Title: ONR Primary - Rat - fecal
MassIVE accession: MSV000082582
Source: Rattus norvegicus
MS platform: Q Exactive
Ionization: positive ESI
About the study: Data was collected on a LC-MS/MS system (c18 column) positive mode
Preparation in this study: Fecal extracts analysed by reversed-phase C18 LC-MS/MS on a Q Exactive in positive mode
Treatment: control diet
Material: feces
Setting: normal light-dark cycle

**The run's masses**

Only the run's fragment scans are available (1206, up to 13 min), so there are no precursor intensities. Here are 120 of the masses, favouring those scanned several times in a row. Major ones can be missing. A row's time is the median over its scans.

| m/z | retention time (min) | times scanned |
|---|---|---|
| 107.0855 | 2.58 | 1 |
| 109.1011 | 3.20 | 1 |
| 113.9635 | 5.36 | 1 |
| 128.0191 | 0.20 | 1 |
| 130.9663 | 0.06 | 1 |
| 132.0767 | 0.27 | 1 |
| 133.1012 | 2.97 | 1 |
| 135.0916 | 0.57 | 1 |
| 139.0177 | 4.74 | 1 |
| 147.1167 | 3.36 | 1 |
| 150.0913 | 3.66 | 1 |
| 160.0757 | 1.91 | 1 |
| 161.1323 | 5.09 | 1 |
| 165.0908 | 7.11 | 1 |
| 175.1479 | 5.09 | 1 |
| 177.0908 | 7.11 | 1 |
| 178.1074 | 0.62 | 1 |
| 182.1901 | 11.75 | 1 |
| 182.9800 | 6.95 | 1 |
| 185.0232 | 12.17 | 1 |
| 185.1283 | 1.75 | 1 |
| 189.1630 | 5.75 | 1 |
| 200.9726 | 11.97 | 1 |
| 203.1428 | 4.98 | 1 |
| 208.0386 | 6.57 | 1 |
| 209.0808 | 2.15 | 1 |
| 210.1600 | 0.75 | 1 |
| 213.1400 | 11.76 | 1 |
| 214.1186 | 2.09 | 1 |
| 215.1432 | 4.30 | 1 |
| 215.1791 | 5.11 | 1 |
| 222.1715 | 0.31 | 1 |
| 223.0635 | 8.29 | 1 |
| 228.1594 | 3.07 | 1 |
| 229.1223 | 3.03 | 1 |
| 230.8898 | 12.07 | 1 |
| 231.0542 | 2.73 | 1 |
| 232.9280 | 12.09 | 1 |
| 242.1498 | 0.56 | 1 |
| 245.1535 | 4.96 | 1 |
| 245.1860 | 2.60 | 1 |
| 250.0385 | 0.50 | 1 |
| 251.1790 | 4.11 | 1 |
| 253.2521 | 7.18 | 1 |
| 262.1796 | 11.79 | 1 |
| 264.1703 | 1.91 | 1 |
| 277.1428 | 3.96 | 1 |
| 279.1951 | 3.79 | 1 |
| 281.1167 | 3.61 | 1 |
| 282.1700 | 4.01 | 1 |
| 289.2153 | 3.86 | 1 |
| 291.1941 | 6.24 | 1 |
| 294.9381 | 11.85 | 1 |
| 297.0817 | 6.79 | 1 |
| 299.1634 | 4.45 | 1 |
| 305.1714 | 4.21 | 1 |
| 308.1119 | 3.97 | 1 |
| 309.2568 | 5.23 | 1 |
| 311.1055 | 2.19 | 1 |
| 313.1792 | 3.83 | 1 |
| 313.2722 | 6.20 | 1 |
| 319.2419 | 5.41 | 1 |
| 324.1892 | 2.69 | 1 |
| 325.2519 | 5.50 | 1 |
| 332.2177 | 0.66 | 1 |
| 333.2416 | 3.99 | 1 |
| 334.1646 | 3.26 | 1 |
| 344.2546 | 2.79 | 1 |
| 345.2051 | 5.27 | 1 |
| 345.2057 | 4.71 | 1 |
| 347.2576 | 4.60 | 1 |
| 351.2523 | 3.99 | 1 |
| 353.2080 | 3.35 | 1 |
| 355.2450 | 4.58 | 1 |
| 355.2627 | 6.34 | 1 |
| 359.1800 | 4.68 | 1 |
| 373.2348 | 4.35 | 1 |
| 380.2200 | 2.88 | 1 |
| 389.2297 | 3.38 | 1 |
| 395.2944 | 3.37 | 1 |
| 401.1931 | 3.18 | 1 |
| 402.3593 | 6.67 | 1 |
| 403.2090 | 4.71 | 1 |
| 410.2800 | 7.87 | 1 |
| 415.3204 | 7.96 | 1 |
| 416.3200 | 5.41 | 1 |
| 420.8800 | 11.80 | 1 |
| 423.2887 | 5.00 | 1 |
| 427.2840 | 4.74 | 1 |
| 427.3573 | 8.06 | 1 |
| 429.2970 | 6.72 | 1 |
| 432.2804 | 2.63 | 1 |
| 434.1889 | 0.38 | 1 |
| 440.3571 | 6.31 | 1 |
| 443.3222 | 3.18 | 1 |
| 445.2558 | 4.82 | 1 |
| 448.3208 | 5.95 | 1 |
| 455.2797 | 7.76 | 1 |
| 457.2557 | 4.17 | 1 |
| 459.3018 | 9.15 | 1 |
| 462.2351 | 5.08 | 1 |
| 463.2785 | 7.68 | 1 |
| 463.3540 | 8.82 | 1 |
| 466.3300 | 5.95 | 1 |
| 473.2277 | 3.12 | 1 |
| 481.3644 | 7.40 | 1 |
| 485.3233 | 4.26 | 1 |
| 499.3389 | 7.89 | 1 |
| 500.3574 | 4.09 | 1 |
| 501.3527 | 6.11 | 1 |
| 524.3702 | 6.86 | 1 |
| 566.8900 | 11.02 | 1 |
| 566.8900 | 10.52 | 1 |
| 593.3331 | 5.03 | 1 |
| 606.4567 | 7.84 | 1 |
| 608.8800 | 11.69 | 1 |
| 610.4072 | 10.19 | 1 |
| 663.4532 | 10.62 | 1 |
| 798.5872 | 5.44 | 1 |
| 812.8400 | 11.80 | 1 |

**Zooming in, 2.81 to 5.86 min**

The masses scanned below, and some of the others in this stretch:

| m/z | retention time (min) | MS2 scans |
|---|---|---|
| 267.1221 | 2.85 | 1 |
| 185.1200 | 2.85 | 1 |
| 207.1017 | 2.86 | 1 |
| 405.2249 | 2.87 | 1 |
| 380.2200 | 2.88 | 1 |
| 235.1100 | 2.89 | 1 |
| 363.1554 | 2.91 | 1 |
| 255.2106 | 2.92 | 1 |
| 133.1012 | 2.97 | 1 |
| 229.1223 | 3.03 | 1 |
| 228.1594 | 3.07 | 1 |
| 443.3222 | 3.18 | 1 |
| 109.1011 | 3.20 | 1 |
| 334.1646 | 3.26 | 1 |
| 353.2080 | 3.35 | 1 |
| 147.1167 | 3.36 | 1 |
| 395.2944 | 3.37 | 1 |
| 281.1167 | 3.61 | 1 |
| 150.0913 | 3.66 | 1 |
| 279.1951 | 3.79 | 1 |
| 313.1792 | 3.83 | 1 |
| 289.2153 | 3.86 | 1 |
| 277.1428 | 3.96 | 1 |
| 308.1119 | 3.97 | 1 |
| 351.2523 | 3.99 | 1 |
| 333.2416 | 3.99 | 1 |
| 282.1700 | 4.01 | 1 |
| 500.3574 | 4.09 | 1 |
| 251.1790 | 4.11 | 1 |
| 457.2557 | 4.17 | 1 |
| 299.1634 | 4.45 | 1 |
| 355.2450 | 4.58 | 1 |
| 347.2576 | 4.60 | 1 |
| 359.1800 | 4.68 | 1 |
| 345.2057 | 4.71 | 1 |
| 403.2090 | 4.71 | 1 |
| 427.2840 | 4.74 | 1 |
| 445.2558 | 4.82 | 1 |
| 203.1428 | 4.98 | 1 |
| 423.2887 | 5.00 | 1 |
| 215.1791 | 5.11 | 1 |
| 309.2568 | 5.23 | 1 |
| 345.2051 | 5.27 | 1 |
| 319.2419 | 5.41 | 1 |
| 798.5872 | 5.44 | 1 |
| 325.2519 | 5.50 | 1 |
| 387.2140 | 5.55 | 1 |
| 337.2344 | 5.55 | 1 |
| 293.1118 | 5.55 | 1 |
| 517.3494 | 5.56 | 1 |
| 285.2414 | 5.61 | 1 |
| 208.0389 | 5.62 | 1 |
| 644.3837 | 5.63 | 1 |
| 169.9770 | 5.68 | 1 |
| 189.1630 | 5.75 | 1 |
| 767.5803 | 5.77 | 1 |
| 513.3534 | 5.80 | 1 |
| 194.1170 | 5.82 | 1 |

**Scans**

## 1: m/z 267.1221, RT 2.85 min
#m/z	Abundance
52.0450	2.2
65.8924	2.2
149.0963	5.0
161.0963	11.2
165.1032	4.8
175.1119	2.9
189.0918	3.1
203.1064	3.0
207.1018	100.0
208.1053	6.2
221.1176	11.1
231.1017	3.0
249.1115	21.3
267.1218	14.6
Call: C14H19O5+; most likely C14H18O5 as [M+H]+. No structure assigned.
Fragment ions:
- 149.0963 = C10H13O+
- 161.0963 = C11H13O+
- 207.1018 = C12H15O3+ (loss of C2H4O2)
- 221.1176 = C13H17O3+ (loss of CH2O2)
- 249.1115 = C14H17O4+ (loss of H2O)
- 267.1218 = precursor
Candidates for C14H18O5 [M+H]+, with the chance of each:
- 0.17 Cc1c(C=CCCC(=O)O)oc(CCC(=O)O)c1C (in silico)
- 0.83 none of these

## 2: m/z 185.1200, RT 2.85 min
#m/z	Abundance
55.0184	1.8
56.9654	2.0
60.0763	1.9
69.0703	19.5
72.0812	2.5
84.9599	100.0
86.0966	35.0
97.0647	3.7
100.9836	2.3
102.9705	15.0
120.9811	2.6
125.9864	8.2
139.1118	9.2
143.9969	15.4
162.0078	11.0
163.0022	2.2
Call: Unassigned.

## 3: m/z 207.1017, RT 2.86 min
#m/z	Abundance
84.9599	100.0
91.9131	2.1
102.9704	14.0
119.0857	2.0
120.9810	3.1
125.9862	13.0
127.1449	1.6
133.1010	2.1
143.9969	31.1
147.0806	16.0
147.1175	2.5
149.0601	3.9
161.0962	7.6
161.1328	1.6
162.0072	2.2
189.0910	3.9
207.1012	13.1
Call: Probably not a sample metabolite as such: calcium adduct ion, CaC6H19N2O3+.

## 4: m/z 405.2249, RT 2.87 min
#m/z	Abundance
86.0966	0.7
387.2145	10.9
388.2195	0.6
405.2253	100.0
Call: C21H34NaO6+; most likely C21H34O6 as [M+Na]+. No structure assigned. This scan alone may not settle the call.
Fragment ions:
- 387.2145 = C21H32NaO5+ (loss of H2O)
- 405.2253 = precursor
Candidates for C21H34O6 [M+Na]+, with the chance of each:
- 0.14 Sarcostin, CC(O)C1(O)CCC2(O)C3(O)CC=C4CC(O)CCC4(C)C3CC(O)C12C
- 0.03 CC(O)C1(O)CCC2(O)C3CC=C4CC(O)CCC4(C)C3C(O)C2(O)C1C
- 0.83 none of these

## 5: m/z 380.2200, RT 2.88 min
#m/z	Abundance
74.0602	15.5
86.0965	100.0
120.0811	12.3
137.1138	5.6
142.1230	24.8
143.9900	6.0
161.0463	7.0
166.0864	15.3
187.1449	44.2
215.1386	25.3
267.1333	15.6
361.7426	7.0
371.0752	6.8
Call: Tentatively Ile-Thr-Phe, CCC(C)C(N)C(=O)NC(C(=O)NC(Cc1ccccc1)C(=O)O)C(C)O or a related isomer (C19H29N3O5, [M+H]+). Likely class: Polypeptides.
Fragment ions:
- 74.0602 = C3H8NO+
- 86.0965 = C5H12N+
- 120.0811 = C8H10N+
- 142.1230 = C8H16NO+
- 166.0864 = C9H12NO2+
- 187.1449 = C9H19N2O2+
- 215.1386 = C10H19N2O3+
- 267.1333 = C13H19N2O4+

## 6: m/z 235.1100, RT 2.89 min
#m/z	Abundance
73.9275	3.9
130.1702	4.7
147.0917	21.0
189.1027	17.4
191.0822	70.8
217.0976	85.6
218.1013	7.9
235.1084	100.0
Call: C12H15N2O3+; most likely C12H14N2O3 as [M+H]+. No structure assigned.
Fragment ions:
- 147.0917 = C9H11N2+ (loss of C3H4O3)
- 189.1027 = C11H13N2O+ (loss of CH2O2)
- 191.0822 = C10H11N2O2+ (loss of C2H4O)
- 217.0976 = C12H13N2O2+ (loss of H2O)
- 235.1084 = precursor

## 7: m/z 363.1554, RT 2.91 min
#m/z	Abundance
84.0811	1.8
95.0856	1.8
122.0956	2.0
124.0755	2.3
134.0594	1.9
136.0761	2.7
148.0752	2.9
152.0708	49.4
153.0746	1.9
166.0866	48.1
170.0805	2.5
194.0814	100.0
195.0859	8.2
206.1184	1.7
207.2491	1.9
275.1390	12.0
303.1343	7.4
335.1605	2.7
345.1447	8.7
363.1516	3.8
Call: Best ion formula, uncertain: C18H23N2O6+.
Fragment ions:
- 152.0708 = C8H10NO2+
- 166.0866 = C9H12NO2+
- 194.0814 = C10H12NO3+
- 275.1390 = C15H19N2O3+ (loss of C3H4O3)
- 303.1343 = C16H19N2O4+ (loss of C2H4O2)
- 345.1447 = C18H21N2O5+ (loss of H2O)
- 363.1516 = precursor

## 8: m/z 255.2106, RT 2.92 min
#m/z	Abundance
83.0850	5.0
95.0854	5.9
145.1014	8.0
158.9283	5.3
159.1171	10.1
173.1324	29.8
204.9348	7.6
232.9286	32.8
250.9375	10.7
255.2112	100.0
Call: Ion formula C19H27+; adduct and structure open.
Fragment ions:
- 83.0850 = C6H11+
- 95.0854 = C7H11+
- 145.1014 = C11H13+
- 159.1171 = C12H15+ (loss of C7H12)
- 173.1324 = C13H17+ (loss of C6H10)
- 255.2112 = precursor
Candidates, with the chance of each:
- 0.27 Androsterone, CC12CCC3C(CCC4CC(O)CCC43C)C1CCC2=O as [M+H-2H2O]+
- 0.18 CC12C=CCC1C1C(O)CC3CC(O)CCC3(C)C1CC2 as [M+H-2H2O]+
- 0.04 CC12C=CCC=C1CCC1C2=CCC2(C)CCCC12 as [M+H]+
- 0.03 Cetadiol, CC12CCC3C(CC=C4CC(O)CCC43C)C1CC(O)C2 as [M+H-2H2O]+
- 0.48 none of these

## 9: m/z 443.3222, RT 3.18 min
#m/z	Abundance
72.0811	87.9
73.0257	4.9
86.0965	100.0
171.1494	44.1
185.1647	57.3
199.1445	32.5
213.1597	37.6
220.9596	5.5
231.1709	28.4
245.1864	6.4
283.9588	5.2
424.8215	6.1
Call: C22H43N4O5+; most likely C22H42N4O5 as [M+H]+. No structure assigned.
Fragment ions:
- 72.0811 = C4H10N+
- 86.0965 = C5H12N+
- 171.1494 = C9H19N2O+
- 185.1647 = C10H21N2O+
- 199.1445 = C10H19N2O2+
- 213.1597 = C11H21N2O2+
- 231.1709 = C11H23N2O3+
- 245.1864 = C12H25N2O3+

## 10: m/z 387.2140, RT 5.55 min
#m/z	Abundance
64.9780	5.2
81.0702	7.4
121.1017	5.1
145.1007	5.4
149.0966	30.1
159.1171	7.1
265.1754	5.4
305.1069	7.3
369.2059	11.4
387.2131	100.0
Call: Best ion formula, uncertain: C21H32NaO5+. Another ion of the same compound would help confirm this.
Fragment ions:
- 81.0702 = C6H9+
- 121.1017 = C9H13+
- 145.1007 = C11H13+
- 149.0966 = C10H13O+
- 159.1171 = C12H15+
- 369.2059 = C21H30NaO4+ (loss of H2O)
- 387.2131 = precursor

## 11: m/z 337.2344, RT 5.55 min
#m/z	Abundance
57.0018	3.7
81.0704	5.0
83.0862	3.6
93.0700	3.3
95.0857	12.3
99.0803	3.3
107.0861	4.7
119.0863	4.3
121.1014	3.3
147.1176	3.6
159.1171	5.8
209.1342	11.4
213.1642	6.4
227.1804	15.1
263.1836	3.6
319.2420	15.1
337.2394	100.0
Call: Small ions: 121.1014 C9H13+, 119.0863 C9H11+, 107.0861 C8H11+, 95.0857 C7H11+, 93.0700 C7H9+, 83.0862 C6H11+, 81.0704 C6H9+.

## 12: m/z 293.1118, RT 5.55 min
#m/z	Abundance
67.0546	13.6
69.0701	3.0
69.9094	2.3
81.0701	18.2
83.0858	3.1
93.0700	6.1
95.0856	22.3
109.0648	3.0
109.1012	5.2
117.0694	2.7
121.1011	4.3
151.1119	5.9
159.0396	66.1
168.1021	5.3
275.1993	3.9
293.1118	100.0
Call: Small ions: 151.1119 C10H15O+, 121.1011 C9H13+, 109.1012 C8H13+, 95.0856 C7H11+, 93.0700 C7H9+, 81.0701 C6H9+, 67.0546 C5H7+. Formula candidates: C14H17N2O5+, score 0.48.

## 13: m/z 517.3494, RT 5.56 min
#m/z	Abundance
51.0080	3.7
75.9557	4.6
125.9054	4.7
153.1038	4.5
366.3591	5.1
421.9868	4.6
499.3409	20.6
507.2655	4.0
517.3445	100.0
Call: Neutral losses: H2O to 499.3409. Formula candidates: C26H49N2O8+, score 0.23.

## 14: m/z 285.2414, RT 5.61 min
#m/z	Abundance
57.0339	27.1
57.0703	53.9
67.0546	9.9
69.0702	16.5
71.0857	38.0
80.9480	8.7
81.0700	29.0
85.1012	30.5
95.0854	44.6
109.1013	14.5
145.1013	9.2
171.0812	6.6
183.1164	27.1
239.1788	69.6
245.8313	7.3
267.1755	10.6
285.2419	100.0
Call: Ion formula C17H33O3+; adduct and structure open. Likely class: Glycerolipids.
Fragment ions:
- 57.0339 = C3H5O+
- 57.0703 = C4H9+
- 67.0546 = C5H7+
- 69.0702 = C5H9+
- 71.0857 = C5H11+
- 81.0700 = C6H9+
- 85.1012 = C6H13+
- 95.0854 = C7H11+
- 109.1013 = C8H13+
- 145.1013 = C11H13+
- 285.2419 = precursor

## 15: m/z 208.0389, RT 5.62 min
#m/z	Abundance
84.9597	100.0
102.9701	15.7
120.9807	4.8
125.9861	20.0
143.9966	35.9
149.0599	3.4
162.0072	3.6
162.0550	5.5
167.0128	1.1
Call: Probably not a sample metabolite as such: calcium adduct ion, CaC7H10N3O2+.

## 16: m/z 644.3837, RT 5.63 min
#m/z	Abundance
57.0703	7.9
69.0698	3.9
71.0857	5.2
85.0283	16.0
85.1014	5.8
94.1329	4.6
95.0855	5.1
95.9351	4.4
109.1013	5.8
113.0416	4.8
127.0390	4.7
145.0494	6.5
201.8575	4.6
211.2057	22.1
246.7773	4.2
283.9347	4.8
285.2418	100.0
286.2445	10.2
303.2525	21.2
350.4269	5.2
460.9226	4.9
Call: Best ion formula, uncertain: C29H58NO14+.
Fragment ions:
- 57.0703 = C4H9+
- 71.0857 = C5H11+
- 85.0283 = C4H5O2+
- 85.1014 = C6H13+
- 95.0855 = C7H11+
- 109.1013 = C8H13+
- 127.0390 = C6H7O3+
- 145.0494 = C6H9O4+
- 211.2057 = C14H27O+
- 285.2418 = C17H33O3+
- 303.2525 = C17H35O4+

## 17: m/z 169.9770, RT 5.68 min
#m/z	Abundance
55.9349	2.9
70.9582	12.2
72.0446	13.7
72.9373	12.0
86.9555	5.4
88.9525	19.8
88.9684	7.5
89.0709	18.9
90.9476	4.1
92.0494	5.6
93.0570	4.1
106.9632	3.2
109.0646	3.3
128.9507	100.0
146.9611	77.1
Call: Reads as inorganic or metal-containing ion.

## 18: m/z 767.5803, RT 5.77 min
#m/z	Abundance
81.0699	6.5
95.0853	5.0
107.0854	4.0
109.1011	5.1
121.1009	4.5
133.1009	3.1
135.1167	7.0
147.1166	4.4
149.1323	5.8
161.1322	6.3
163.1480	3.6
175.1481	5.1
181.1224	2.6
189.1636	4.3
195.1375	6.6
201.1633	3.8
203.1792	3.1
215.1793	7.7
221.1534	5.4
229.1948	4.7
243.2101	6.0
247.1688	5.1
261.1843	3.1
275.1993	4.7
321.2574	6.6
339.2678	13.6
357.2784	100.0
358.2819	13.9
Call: Tentatively CC(CCC(=O)OC1CCC2(C)C(CCC3C2CC(O)C2(C)C(C(C)CCC(=O)O)CCC32)C1)C1CCC2C3CCC4CC(O)CCC4(C)C3CC(O)C12C or a related isomer (C48H78O7, [M+H]+).
Fragment ions:
- 81.0699 = C6H9+
- 95.0853 = C7H11+
- 107.0854 = C8H11+
- 109.1011 = C8H13+
- 121.1009 = C9H13+
- 135.1167 = C10H15+
- 147.1166 = C11H15+
- 149.1323 = C11H17+
- 161.1322 = C12H17+
- 175.1481 = C13H19+
- 189.1636 = C14H21+
- 195.1375 = C12H19O2+
- 215.1793 = C16H23+
- 221.1534 = C14H21O2+
- 229.1948 = C17H25+
- 243.2101 = C18H27+
- 247.1688 = C16H23O2+
- 275.1993 = C18H27O2+
- 321.2574 = C24H33+
- 339.2678 = C24H35O+
- 357.2784 = C24H37O2+

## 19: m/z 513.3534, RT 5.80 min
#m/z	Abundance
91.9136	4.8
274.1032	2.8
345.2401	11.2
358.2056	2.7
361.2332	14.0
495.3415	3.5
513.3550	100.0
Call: C30H50NaO5+; most likely C30H50O5 as [M+Na]+. No structure assigned. This scan alone may not settle the call.
Fragment ions:
- 345.2401 = C20H34NaO3+
- 361.2332 = C20H34NaO4+
- 513.3550 = precursor

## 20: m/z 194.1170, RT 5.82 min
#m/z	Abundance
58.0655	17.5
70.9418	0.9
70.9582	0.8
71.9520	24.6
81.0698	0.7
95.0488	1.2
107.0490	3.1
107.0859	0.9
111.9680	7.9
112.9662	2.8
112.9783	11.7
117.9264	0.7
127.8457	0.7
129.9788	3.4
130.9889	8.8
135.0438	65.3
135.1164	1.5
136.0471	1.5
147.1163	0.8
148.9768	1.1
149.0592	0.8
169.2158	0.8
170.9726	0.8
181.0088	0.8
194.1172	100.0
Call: C11H16NO2+; most likely C11H16NO2 as [M]+. No structure assigned.
Fragment ions:
- 58.0655 = C3H8N+
- 107.0490 = C7H7O+ (loss of C4H9NO)
- 135.0438 = C8H7O2+ (loss of C3H9N)
- 194.1172 = precursor
Candidates for C11H16NO2 [M]+, with the chance of each:
- 0.48 (4-carboxyphenyl)methyl-trimethylazanium, C[N+](C)(C)Cc1ccc(C(=O)O)cc1
- 0.03 (3-carboxyphenyl)methyl-trimethylazanium, C[N+](C)(C)Cc1cccc(C(=O)O)c1
- 0.49 none of these

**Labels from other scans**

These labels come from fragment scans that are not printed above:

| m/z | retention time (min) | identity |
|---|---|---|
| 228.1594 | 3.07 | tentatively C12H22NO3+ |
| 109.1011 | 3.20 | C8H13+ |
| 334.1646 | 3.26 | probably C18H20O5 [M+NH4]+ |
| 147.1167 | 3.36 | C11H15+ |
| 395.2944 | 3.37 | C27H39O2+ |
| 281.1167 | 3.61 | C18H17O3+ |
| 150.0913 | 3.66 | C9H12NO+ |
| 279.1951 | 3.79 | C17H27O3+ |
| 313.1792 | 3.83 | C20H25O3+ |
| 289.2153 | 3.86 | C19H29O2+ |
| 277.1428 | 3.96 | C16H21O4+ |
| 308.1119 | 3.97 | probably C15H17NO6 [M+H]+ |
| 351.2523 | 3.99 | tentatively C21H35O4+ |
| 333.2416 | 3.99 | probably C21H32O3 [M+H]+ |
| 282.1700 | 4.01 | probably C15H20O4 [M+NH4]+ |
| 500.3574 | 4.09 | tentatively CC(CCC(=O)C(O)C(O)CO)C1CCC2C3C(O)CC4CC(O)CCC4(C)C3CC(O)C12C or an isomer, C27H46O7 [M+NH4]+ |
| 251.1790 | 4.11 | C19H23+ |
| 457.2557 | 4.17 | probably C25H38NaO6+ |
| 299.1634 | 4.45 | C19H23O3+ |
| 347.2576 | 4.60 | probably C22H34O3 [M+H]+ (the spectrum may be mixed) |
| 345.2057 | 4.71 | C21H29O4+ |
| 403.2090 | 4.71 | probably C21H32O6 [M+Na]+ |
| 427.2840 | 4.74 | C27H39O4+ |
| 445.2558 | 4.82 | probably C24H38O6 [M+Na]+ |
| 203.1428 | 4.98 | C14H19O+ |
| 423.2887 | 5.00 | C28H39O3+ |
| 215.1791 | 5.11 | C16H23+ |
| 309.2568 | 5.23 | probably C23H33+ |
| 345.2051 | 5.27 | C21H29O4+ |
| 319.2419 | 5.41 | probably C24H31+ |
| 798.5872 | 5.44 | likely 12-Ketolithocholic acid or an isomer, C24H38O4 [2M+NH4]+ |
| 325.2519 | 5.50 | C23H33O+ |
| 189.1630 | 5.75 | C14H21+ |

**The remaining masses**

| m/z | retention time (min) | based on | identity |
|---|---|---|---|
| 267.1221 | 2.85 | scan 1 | probably C14H18O5 [M+H]+ |
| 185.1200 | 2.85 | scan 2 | unknown |
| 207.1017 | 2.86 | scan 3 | probably a calcium adduct ion |
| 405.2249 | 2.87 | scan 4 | probably C21H34O6 [M+Na]+ |
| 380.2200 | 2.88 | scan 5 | tentatively Ile-Thr-Phe or an isomer, C19H29N3O5 [M+H]+ |
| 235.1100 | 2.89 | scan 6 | probably C12H14N2O3 [M+H]+ |
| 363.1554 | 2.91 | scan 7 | tentatively C18H23N2O6+ |
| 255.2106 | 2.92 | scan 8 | C19H27+ |
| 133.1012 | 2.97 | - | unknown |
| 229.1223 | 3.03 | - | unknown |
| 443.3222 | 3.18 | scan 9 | probably C22H42N4O5 [M+H]+ |
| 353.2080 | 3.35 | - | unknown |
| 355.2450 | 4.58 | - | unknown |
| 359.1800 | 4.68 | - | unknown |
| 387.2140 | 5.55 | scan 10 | tentatively C21H32NaO5+ |
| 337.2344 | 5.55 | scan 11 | unknown |
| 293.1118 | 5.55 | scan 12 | unknown |
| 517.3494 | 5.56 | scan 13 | unknown |
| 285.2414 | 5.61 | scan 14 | C17H33O3+ |
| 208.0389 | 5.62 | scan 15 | probably a calcium adduct ion |
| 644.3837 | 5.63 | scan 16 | tentatively C29H58NO14+ |
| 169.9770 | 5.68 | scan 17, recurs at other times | probably an inorganic or metal-containing ion (perhaps background, or a peak's tail) |
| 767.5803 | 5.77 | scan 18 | tentatively CC(CCC(=O)OC1CCC2(C)C(CCC3C2CC(O)C2(C)C(C(C)CCC(=O)O)CCC32)C1)C1CCC2C3CCC4CC(O)CCC4(C)C3CC(O)C12C or an isomer, C48H78O7 [M+H]+ |
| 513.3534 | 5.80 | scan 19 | probably C30H50O5 [M+Na]+ |
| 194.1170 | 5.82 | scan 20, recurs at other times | probably C11H16NO2 [M]+ (perhaps background, or a peak's tail) |